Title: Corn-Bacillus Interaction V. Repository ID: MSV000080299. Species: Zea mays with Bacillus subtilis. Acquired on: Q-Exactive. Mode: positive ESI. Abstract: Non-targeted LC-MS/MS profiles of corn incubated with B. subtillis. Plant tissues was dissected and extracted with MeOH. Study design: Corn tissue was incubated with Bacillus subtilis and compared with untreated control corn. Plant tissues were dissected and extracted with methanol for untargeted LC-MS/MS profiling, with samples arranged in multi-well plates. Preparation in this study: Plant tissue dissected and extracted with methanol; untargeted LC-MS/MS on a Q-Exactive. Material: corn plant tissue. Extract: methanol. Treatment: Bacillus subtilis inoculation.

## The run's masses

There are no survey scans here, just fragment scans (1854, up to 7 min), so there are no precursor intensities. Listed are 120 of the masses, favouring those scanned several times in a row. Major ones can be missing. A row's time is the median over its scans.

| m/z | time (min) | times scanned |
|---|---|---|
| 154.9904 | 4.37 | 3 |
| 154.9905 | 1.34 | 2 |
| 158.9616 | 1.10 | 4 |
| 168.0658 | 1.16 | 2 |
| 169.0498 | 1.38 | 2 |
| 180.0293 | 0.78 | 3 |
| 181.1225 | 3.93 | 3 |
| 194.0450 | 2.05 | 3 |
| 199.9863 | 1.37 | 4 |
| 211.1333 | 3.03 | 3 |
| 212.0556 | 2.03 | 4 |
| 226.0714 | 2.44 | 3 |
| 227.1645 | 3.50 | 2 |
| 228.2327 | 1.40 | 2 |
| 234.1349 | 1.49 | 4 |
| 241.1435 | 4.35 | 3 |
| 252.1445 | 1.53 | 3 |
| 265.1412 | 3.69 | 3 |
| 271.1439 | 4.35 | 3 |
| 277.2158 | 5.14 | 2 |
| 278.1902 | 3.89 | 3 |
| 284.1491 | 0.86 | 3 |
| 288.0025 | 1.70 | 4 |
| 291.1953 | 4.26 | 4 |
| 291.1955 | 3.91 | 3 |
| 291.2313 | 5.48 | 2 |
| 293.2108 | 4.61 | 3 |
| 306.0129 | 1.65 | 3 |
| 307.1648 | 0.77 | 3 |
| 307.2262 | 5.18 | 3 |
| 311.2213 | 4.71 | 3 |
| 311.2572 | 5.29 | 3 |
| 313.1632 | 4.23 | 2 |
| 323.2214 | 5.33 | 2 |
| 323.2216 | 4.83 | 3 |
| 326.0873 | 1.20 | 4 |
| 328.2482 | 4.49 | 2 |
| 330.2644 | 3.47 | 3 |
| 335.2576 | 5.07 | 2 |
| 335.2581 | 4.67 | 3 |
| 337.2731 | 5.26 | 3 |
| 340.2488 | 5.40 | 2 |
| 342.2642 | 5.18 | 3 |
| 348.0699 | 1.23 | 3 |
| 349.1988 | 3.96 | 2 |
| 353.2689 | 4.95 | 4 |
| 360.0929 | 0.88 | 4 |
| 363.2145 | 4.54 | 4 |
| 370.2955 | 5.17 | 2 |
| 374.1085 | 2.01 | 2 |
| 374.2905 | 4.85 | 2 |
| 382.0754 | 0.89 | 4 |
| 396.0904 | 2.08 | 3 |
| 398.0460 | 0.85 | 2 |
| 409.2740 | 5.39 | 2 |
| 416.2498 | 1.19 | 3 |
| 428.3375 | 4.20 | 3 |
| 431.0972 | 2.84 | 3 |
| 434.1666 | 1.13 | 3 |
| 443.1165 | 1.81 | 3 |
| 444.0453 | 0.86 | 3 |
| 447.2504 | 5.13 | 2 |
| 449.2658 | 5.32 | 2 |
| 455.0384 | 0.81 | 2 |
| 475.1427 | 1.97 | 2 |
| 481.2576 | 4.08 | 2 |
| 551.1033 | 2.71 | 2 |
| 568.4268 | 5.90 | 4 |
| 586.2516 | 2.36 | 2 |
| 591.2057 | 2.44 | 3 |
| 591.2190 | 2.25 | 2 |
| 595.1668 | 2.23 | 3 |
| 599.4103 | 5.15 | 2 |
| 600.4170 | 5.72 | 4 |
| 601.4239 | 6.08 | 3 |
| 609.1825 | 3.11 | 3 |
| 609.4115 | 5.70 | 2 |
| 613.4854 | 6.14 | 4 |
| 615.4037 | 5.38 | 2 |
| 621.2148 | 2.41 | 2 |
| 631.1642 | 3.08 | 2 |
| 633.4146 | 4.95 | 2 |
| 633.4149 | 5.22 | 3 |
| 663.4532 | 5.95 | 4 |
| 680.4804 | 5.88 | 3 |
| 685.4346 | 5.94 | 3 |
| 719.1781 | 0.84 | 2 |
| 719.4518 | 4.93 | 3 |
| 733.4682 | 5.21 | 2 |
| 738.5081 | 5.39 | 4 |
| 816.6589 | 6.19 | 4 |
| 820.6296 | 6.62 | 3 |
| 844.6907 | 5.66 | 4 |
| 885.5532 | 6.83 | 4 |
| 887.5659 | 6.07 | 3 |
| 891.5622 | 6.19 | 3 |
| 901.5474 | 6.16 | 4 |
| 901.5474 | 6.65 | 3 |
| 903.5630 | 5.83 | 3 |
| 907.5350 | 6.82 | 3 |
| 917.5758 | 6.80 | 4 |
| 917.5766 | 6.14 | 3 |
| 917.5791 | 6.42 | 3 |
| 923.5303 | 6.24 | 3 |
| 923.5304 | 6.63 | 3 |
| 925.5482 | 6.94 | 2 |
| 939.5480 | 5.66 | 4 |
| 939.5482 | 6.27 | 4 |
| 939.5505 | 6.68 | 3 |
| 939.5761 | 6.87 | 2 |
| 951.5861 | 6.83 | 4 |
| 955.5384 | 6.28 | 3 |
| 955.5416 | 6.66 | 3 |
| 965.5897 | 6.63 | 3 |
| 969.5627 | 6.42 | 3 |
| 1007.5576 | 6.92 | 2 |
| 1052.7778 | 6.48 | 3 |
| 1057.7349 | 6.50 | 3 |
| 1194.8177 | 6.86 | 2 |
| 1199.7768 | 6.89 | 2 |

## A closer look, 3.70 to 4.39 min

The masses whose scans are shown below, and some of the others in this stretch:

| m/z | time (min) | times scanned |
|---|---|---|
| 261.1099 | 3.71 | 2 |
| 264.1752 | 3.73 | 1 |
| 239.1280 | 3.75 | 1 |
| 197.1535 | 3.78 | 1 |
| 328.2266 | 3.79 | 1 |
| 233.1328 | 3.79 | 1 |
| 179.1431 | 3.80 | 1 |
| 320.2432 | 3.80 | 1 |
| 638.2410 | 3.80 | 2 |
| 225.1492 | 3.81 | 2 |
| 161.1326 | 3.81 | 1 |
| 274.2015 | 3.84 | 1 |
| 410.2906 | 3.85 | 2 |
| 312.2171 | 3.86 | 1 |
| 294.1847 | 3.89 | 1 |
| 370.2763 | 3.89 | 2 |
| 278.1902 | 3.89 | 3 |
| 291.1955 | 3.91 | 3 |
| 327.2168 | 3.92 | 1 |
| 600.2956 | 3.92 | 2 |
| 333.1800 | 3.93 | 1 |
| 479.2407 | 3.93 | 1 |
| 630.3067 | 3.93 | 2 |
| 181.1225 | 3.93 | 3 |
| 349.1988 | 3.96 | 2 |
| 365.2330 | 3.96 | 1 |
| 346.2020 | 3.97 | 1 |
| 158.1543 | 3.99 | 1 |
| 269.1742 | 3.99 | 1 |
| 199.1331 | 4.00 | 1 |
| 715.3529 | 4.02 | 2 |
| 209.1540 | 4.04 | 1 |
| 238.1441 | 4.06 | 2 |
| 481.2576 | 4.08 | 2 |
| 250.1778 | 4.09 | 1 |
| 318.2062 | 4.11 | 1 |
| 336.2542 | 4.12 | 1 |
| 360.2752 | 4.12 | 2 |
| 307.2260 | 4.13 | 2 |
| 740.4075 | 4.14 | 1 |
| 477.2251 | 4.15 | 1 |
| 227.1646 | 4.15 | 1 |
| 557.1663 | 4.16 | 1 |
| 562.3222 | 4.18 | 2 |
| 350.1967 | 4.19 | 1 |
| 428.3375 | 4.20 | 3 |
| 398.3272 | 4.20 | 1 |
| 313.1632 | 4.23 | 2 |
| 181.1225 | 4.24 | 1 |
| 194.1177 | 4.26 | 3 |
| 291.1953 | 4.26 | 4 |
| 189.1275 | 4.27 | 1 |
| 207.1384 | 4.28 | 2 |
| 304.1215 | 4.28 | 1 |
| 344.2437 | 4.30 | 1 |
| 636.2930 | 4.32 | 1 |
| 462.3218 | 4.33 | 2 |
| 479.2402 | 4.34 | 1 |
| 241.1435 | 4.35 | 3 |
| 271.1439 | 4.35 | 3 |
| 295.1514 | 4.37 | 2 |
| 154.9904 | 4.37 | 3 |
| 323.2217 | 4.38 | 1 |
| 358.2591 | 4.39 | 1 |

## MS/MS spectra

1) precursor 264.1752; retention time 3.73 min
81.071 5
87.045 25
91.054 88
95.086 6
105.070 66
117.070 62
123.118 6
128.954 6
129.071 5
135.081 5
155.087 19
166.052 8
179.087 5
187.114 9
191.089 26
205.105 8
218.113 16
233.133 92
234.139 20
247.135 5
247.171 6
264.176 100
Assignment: Composition C19H22N+; not identified further. Confidence 1.00. Class: Dibenzocycloheptenes.
Annotated peaks: 264.176 = C19H22N+ (precursor); 234.139 = C18H18+•; 233.133 = C18H17+ (CH5N lost); 117.070 = C9H9+; 105.070 = C8H9+; 95.086 = C7H11+; 91.054 = C7H7+; 81.071 = C6H9+

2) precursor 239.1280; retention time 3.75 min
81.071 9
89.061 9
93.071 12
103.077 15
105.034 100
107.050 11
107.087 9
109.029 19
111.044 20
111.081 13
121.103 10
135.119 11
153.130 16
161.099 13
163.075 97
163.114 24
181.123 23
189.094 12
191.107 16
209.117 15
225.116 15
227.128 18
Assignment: Composition C13H19O4+; not identified further. Confidence 0.93. Class: Benzene and substituted derivatives.
Possible structures for C13H18O4 [M+H]+ (probability): 1-(2-hydroxypropoxy)propan-2-yl benzoate, CC(O)COCC(C)OC(=O)c1ccccc1: 0.09; (1,4-dihydroxy-2,3-dimethylbutyl) benzoate, CC(CO)C(C)C(O)OC(=O)c1ccccc1: 0.03; none of these: 0.88
Annotated peaks: 209.117 = C12H17O3+ (CH2O lost); 191.107 = C12H15O2+ (CH4O2 lost); 181.123 = C11H17O2+ (C2H2O2 lost); 163.075 = C10H11O2+ (C3H8O2 lost); 111.081 = C7H11O+; 111.044 = C6H7O2+; 109.029 = C6H5O2+; 105.034 = C7H5O+; 89.061 = C4H9O2+; 81.071 = C6H9+

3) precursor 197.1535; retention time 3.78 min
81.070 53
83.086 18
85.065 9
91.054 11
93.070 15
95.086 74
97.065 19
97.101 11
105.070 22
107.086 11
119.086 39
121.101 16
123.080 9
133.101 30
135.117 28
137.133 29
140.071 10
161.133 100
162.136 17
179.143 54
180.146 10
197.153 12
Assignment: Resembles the [M+H-H2O]+ spectrum of 3-hydroxylauric acid (CCCCCCCCCC(O)CC(=O)O, m/z 199.1693); the precursor differs by -H2. 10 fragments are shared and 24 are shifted. Ion formula C12H21O2+. Treat the relationship as a lead only.
Annotated peaks: 197.153 = C12H21O2+ (precursor); 179.143 = C12H19O+ (H2O lost); 161.133 = C12H17+ (2 H2O lost); 137.133 = C10H17+ (C2H4O2 lost); 135.117 = C10H15+ (C2H6O2 lost); 133.101 = C10H13+; 123.080 = C8H11O+ (C4H10O lost); 121.101 = C9H13+ (C3H8O2 lost); 119.086 = C9H11+; 107.086 = C8H11+ (C4H10O2 lost); 105.070 = C8H9+; 97.101 = C7H13+; 97.065 = C6H9O+; 95.086 = C7H11+; 93.070 = C7H9+; 91.054 = C7H7+; 85.065 = C5H9O+; 83.086 = C6H11+; 81.070 = C6H9+

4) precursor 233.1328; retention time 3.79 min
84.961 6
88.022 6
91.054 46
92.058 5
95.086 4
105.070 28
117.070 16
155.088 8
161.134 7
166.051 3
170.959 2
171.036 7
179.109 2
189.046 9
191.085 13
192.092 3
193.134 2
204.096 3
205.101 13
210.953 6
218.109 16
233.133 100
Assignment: Composition C18H17+; not identified further. Confidence 1.00.
Possible structures (probability): C=CC=C1c2ccccc2CCc2ccccc21 as [M+H]+: 0.11; OCCC=C1c2ccccc2CCc2ccccc21 as [M+H-H2O]+: 0.03; none of these: 0.86
Annotated peaks: 233.133 = C18H17+ (precursor); 218.109 = C17H14+•; 205.101 = C16H13+ (C2H4 lost); 191.085 = C15H11+ (C3H6 lost); 117.070 = C9H9+; 105.070 = C8H9+; 95.086 = C7H11+; 91.054 = C7H7+

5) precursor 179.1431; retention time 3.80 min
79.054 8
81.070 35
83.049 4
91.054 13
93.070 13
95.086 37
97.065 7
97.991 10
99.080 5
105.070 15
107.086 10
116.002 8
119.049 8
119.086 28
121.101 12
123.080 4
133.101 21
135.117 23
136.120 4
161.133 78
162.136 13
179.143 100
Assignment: Composition C12H19O+; not identified further. Confidence 1.00.
Annotated peaks: 179.143 = C12H19O+ (precursor); 161.133 = C12H17+ (H2O lost); 135.117 = C10H15+ (C2H4O lost); 133.101 = C10H13+ (C2H6O lost); 123.080 = C8H11O+ (C4H8 lost); 121.101 = C9H13+ (C3H6O lost); 119.086 = C9H11+ (C3H8O lost); 107.086 = C8H11+ (C4H8O lost); 105.070 = C8H9+ (C4H10O lost); 99.080 = C6H11O+ (C6H8 lost); 97.065 = C6H9O+ (C6H10 lost); 95.086 = C7H11+ (C5H8O lost); 93.070 = C7H9+ (C5H10O lost); 91.054 = C7H7+ (C5H12O lost); 83.049 = C5H7O+ (C7H12 lost); 81.070 = C6H9+ (C6H10O lost); 79.054 = C6H7+

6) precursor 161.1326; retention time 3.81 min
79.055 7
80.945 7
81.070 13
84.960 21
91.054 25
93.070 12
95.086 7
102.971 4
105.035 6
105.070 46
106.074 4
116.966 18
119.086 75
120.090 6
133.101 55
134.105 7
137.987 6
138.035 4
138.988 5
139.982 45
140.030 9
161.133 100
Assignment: Composition C12H17+; not identified further. Confidence 0.93.
Annotated peaks: 161.133 = C12H17+ (precursor); 133.101 = C10H13+ (C2H4 lost); 119.086 = C9H11+ (C3H6 lost); 105.070 = C8H9+ (C4H8 lost); 95.086 = C7H11+ (C5H6 lost); 93.070 = C7H9+ (C5H8 lost); 91.054 = C7H7+ (C5H10 lost); 81.070 = C6H9+ (C6H8 lost); 79.055 = C6H7+ (C6H10 lost)

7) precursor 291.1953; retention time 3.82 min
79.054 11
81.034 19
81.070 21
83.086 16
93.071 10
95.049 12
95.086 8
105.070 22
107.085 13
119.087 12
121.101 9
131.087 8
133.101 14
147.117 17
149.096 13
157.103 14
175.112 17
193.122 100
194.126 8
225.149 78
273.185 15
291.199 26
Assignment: Composition C18H27O3+; not identified further. Confidence 1.00.
Annotated peaks: 273.185 = C18H25O2+ (H2O lost); 225.149 = C13H21O3+ (C5H6 lost); 193.122 = C12H17O2+ (C6H10O lost); 175.112 = C12H15O+; 149.096 = C10H13O+; 147.117 = C11H15+; 133.101 = C10H13+; 121.101 = C9H13+; 107.085 = C8H11+; 105.070 = C8H9+; 95.086 = C7H11+; 95.049 = C6H7O+; 93.071 = C7H9+; 83.086 = C6H11+; 81.070 = C6H9+; 81.034 = C5H5O+; 79.054 = C6H7+

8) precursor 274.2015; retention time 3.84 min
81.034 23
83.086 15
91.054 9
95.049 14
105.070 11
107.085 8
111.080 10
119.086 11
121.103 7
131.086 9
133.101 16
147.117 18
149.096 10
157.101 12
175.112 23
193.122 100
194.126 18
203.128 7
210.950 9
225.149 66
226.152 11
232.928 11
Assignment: Ion C14H28NO4+, likely [M+NH4]+ of C14H24O4; structure open. Confidence 0.98.
Possible structures for C14H24O4 [M+NH4]+ (probability): methyl 7-(2-methoxy-5-oxocyclopentyl)heptanoate, COC(=O)CCCCCCC1C(=O)CCC1OC: 0.21; dimethyl (E)-dodec-2-enedioate, COC(=O)C=CCCCCCCCCC(=O)OC: 0.09; none of these: 0.70
Annotated peaks: 225.149 = C13H21O3+; 203.128 = C10H19O4+ (C4H9N lost); 193.122 = C12H17O2+; 175.112 = C12H15O+; 157.101 = C12H13+; 149.096 = C10H13O+; 147.117 = C11H15+; 133.101 = C10H13+; 131.086 = C10H11+; 119.086 = C9H11+; 111.080 = C7H11O+; 107.085 = C8H11+; 105.070 = C8H9+; 95.049 = C6H7O+; 91.054 = C7H7+; 83.086 = C6H11+; 81.034 = C5H5O+

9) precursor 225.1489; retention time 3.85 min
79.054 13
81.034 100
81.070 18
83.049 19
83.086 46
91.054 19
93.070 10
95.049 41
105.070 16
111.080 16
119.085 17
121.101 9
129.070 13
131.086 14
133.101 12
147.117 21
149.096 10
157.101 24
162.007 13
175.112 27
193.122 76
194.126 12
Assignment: Ion C13H21O3+, likely [M+H]+ of C13H20O3; structure open. Confidence 0.99.
Possible structures for C13H20O3 [M+H]+ (probability): methyl 8-(furan-2-yl)octanoate, COC(=O)CCCCCCCc1ccco1: 0.35; none of these: 0.65
Annotated peaks: 193.122 = C12H17O2+ (CH4O lost); 175.112 = C12H15O+; 157.101 = C12H13+; 149.096 = C10H13O+ (C3H8O2 lost); 147.117 = C11H15+ (C2H6O3 lost); 133.101 = C10H13+ (C3H8O3 lost); 131.086 = C10H11+; 129.070 = C10H9+; 121.101 = C9H13+; 119.085 = C9H11+; 111.080 = C7H11O+; 105.070 = C8H9+; 95.049 = C6H7O+; 93.070 = C7H9+; 91.054 = C7H7+; 83.086 = C6H11+; 83.049 = C5H7O+; 81.070 = C6H9+; 81.034 = C5H5O+; 79.054 = C6H7+

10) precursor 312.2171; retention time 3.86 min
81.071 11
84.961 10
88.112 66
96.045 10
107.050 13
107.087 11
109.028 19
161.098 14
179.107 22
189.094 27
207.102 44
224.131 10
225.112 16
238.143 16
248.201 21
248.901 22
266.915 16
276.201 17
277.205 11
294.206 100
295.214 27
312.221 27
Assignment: Ion C17H30NO4+, likely [M+H]+ of C17H29NO4; structure open. Confidence 0.77.
Annotated peaks: 295.214 = C17H29NO3+•; 294.206 = C17H28NO3+ (H2O lost); 277.205 = C17H27NO2+•; 248.201 = C16H26NO+ (CH2O2 + H2O lost); 238.143 = C13H20NO3+ (C4H10O lost); 225.112 = C12H17O4+ (C5H13N lost); 179.107 = C11H15O2+; 109.028 = C6H5O2+; 107.087 = C8H11+; 96.045 = C5H6NO+; 88.112 = C5H14N+; 81.071 = C6H9+

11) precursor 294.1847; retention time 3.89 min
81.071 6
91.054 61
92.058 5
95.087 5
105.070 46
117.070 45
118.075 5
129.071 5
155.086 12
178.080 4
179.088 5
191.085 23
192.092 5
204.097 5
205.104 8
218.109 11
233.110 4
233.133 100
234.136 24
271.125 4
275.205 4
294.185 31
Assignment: Composition C20H24NO+; not identified further. Confidence 1.00. Class: Dibenzocycloheptenes.
Annotated peaks: 294.185 = C20H24NO+ (precursor); 233.133 = C18H17+ (C2H7NO lost); 218.109 = C17H14+•; 191.085 = C15H11+; 155.086 = C12H11+; 117.070 = C9H9+; 105.070 = C8H9+; 95.087 = C7H11+; 91.054 = C7H7+; 81.071 = C6H9+

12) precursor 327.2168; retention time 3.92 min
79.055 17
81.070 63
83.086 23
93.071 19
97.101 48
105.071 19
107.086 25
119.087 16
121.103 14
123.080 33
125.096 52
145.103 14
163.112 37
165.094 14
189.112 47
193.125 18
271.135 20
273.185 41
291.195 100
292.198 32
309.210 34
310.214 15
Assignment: Ion C18H31O5+, likely [M+H]+ of C18H30O5; structure open. Confidence 0.75.
Annotated peaks: 291.195 = C18H27O3+ (2 H2O lost); 273.185 = C18H25O2+ (3 H2O lost); 189.112 = C9H17O4+; 163.112 = C11H15O+; 125.096 = C8H13O+; 123.080 = C8H11O+; 107.086 = C8H11+; 97.101 = C7H13+; 83.086 = C6H11+; 81.070 = C6H9+; 79.055 = C6H7+

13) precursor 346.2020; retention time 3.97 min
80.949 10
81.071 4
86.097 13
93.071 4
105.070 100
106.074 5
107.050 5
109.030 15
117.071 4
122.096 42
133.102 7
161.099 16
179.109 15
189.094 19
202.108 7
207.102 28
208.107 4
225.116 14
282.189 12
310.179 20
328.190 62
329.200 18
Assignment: Composition C20H28NO4+; not identified further. Confidence 0.96.
Annotated peaks: 329.200 = C20H27NO3+•; 328.190 = C20H26NO3+ (H2O lost); 310.179 = C20H24NO2+ (2 H2O lost); 225.116 = C15H15NO+•; 207.102 = C12H15O3+; 202.108 = C9H16NO4+; 133.102 = C10H13+; 122.096 = C8H12N+; 107.050 = C7H7O+; 105.070 = C8H9+; 93.071 = C7H9+; 86.097 = C5H12N+; 81.071 = C6H9+

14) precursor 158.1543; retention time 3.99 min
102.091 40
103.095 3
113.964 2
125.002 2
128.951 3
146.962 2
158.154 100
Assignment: Ion C9H20NO+, likely [M+H]+ of C9H19NO; structure open. Confidence 0.97.
Annotated peaks: 158.154 = C9H20NO+ (precursor); 102.091 = C5H12NO+ (C4H8 lost)

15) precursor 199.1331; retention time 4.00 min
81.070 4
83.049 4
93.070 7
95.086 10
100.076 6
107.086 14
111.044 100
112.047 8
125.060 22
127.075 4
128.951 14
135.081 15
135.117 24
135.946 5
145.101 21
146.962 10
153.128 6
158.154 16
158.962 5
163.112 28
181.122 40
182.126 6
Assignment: Composition C11H19O3+; not identified further. Confidence 1.00.
Annotated peaks: 181.122 = C11H17O2+ (H2O lost); 163.112 = C11H15O+ (2 H2O lost); 153.128 = C10H17O+ (CH2O2 lost); 145.101 = C11H13+ (3 H2O lost); 135.117 = C10H15+ (CH2O2 + H2O lost); 135.081 = C9H11O+; 127.075 = C7H11O2+ (C4H8O lost); 125.060 = C7H9O2+ (C4H10O lost); 111.044 = C6H7O2+ (C5H12O lost); 107.086 = C8H11+ (C3H8O3 lost); 95.086 = C7H11+; 93.070 = C7H9+; 83.049 = C5H7O+; 81.070 = C6H9+

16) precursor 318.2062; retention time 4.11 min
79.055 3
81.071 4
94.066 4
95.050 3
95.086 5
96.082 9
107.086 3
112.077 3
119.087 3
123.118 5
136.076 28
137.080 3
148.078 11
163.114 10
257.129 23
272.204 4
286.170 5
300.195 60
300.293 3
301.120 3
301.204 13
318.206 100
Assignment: Composition C19H28NO3+; not identified further. Confidence 1.00.
Annotated peaks: 318.206 = C19H28NO3+ (precursor); 301.204 = C19H27NO2+•; 300.195 = C19H26NO2+ (H2O lost); 136.076 = C8H10NO+; 112.077 = C6H10NO+; 107.086 = C8H11+; 96.082 = C6H10N+; 95.086 = C7H11+; 95.050 = C6H7O+; 94.066 = C6H8N+; 81.071 = C6H9+; 79.055 = C6H7+

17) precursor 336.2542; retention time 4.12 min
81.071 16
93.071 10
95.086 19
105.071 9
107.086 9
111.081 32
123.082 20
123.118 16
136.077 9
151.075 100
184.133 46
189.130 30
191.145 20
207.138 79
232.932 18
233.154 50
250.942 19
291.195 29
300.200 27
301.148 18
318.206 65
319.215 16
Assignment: Composition C20H34NO3+; not identified further. Confidence 0.90.
Annotated peaks: 291.195 = C18H27O3+ (C2H7N lost); 233.154 = C15H21O2+; 207.138 = C13H19O2+; 184.133 = C10H18NO2+; 151.075 = C9H11O2+; 111.081 = C7H11O+; 107.086 = C8H11+; 95.086 = C7H11+; 93.071 = C7H9+; 81.071 = C6H9+

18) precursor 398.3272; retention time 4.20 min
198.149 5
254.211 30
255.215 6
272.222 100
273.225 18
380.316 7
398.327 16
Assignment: Tentative composition C23H44NO4+. Confidence 0.86.
Annotated peaks: 398.327 = C23H44NO4+ (precursor); 380.316 = C23H42NO3+ (H2O lost); 272.222 = C15H30NO3+; 254.211 = C15H28NO2+; 198.149 = C11H20NO2+

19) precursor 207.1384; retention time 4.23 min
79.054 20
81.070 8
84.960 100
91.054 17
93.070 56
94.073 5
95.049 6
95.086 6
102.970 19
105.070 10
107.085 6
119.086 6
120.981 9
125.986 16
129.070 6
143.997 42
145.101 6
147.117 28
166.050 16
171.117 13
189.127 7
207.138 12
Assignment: Composition C13H19O2+; not identified further. Some main peaks are unassigned, so the spectrum may be mixed.

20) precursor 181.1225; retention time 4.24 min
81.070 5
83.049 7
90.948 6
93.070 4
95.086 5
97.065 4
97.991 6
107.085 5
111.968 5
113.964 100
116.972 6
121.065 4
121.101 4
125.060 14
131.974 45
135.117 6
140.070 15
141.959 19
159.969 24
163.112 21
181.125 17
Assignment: Ion C11H17O2+, likely [M+H]+ of C11H16O2; structure open. Some main peaks are unassigned, so the spectrum may be mixed.

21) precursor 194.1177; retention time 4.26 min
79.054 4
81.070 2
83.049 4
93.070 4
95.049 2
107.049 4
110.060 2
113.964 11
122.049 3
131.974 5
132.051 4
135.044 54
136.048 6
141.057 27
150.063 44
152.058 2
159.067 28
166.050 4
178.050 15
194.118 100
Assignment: Composition C11H16NO2+; not identified further.

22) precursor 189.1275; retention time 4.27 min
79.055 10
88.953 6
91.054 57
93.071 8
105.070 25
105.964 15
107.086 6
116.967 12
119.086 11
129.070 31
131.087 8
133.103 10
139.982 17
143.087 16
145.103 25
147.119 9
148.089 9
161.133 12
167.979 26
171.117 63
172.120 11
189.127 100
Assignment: Composition C13H17O+; not identified further. Confidence 0.99.
Annotated peaks: 189.127 = C13H17O+ (precursor); 171.117 = C13H15+ (H2O lost); 161.133 = C12H17+ (CO lost); 148.089 = C10H12O+•; 129.070 = C10H9+ (C3H8O lost); 119.086 = C9H11+ (C4H6O lost); 107.086 = C8H11+ (C5H6O lost); 105.070 = C8H9+ (C5H8O lost); 93.071 = C7H9+ (C6H8O lost); 91.054 = C7H7+ (C6H10O lost); 79.055 = C6H7+

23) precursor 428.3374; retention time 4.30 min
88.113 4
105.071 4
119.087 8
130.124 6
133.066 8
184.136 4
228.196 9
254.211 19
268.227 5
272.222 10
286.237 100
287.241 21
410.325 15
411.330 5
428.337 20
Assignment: Tentative composition C24H46NO5+. Confidence 0.51.
Annotated peaks: 428.337 = C24H46NO5+ (precursor); 410.325 = C24H44NO4+ (H2O lost); 286.237 = C16H32NO3+; 272.222 = C15H30NO3+; 268.227 = C16H30NO2+; 254.211 = C15H28NO2+; 228.196 = C13H26NO2+; 88.113 = C5H14N+

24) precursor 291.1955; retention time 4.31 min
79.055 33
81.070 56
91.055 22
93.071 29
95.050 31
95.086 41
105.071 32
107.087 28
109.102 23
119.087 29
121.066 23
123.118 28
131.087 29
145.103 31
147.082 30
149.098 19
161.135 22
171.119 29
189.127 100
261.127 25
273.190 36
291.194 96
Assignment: Composition C18H27O3+; not identified further. A better scan would help confirm this. Confidence 0.98.
Annotated peaks: 291.194 = C18H27O3+ (precursor); 189.127 = C13H17O+; 109.102 = C8H13+; 107.087 = C8H11+; 95.086 = C7H11+; 95.050 = C6H7O+; 93.071 = C7H9+; 91.055 = C7H7+; 81.070 = C6H9+; 79.055 = C6H7+

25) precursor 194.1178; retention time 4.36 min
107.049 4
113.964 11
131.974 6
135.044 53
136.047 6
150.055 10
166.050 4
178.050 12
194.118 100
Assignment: Ion C11H16NO2+, likely [M+H]+ of C11H15NO2; structure open. Confidence 0.74.
Annotated peaks: 194.118 = C11H16NO2+ (precursor); 150.055 = C8H8NO2+ (C3H8 lost); 135.044 = C8H7O2+ (C3H9N lost); 107.049 = C7H7O+ (C4H9NO lost)

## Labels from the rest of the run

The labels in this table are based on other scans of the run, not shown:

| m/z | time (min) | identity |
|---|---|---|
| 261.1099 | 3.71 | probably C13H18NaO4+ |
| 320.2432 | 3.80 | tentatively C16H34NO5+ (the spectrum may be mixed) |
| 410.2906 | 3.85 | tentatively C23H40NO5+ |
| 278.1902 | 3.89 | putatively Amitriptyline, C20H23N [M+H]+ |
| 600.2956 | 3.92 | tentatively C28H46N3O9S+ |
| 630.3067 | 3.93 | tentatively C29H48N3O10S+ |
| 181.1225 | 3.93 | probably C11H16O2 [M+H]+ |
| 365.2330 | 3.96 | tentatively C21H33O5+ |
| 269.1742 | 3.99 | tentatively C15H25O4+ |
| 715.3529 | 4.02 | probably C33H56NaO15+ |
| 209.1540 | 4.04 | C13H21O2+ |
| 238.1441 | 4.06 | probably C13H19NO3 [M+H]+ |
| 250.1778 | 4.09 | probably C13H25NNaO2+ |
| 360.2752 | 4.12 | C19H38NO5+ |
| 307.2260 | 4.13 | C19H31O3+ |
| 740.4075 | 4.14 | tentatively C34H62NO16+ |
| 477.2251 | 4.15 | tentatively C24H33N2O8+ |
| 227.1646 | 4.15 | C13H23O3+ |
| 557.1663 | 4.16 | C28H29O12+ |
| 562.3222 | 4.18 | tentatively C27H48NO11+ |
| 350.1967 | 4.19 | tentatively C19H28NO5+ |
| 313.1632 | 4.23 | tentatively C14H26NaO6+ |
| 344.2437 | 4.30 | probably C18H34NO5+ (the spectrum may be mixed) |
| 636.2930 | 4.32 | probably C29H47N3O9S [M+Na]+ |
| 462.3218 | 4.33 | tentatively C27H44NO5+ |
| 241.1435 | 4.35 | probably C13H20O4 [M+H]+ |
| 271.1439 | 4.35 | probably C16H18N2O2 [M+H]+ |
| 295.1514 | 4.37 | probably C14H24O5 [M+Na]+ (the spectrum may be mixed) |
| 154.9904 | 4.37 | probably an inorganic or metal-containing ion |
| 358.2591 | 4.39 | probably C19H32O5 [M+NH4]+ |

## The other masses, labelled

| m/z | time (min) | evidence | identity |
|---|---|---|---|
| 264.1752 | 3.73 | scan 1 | C19H22N+ |
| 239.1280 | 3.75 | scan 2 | C13H19O4+ |
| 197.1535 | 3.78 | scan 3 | C12H21O2+ |
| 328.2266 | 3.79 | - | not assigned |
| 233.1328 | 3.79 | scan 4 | C18H17+ |
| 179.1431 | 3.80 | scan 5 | C12H19O+ |
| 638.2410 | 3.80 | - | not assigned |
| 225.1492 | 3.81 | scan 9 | probably C13H20O3 [M+H]+ |
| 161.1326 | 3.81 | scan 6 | C12H17+ |
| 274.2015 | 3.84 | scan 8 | probably C14H24O4 [M+NH4]+ |
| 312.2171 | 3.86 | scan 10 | probably C17H29NO4 [M+H]+ |
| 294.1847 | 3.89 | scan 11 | C20H24NO+ |
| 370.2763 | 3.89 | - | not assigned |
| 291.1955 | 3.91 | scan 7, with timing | probably [M+H-2H2O]+ of the molecule that gives 327.2168 (C18H30O5) |
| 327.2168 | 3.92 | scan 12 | probably C18H30O5 [M+H]+ |
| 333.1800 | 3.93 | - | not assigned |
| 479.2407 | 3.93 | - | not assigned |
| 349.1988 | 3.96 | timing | probably [M+Na]+ of the molecule that gives 327.2168 (C18H30O5) |
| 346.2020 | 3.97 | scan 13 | C20H28NO4+ |
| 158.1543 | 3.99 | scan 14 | probably C9H19NO [M+H]+ |
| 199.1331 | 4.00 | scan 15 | C11H19O3+ |
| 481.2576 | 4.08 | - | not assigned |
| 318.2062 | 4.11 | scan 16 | C19H28NO3+ |
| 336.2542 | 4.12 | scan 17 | C20H34NO3+ |
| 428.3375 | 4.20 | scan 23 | tentatively C24H46NO5+ |
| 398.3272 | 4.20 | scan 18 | tentatively C23H44NO4+ |
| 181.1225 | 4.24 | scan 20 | probably C11H16O2 [M+H]+ (the spectrum may be mixed) |
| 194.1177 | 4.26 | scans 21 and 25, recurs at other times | probably C11H15NO2 [M+H]+ (perhaps background, or a peak's tail) |
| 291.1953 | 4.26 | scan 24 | probably C18H27O3+ |
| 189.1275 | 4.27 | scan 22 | C13H17O+ |
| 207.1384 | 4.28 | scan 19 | probably C13H19O2+ (the spectrum may be mixed) |
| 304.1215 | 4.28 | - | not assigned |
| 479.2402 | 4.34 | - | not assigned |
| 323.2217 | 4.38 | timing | probably [M+H-H2O]+ of the molecule that gives 358.2591 (C19H32O5) |

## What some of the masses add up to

- At 3.92 min, 3 masses probably come from one molecule, C18H30O5: 327.2168 [M+H]+, 349.1988 [M+Na]+ and 291.1955 [M+H-2H2O]+.
- At 4.39 min, 2 masses probably come from one molecule, C19H32O5: 358.2591 [M+NH4]+ and 323.2217 [M+H-H2O]+.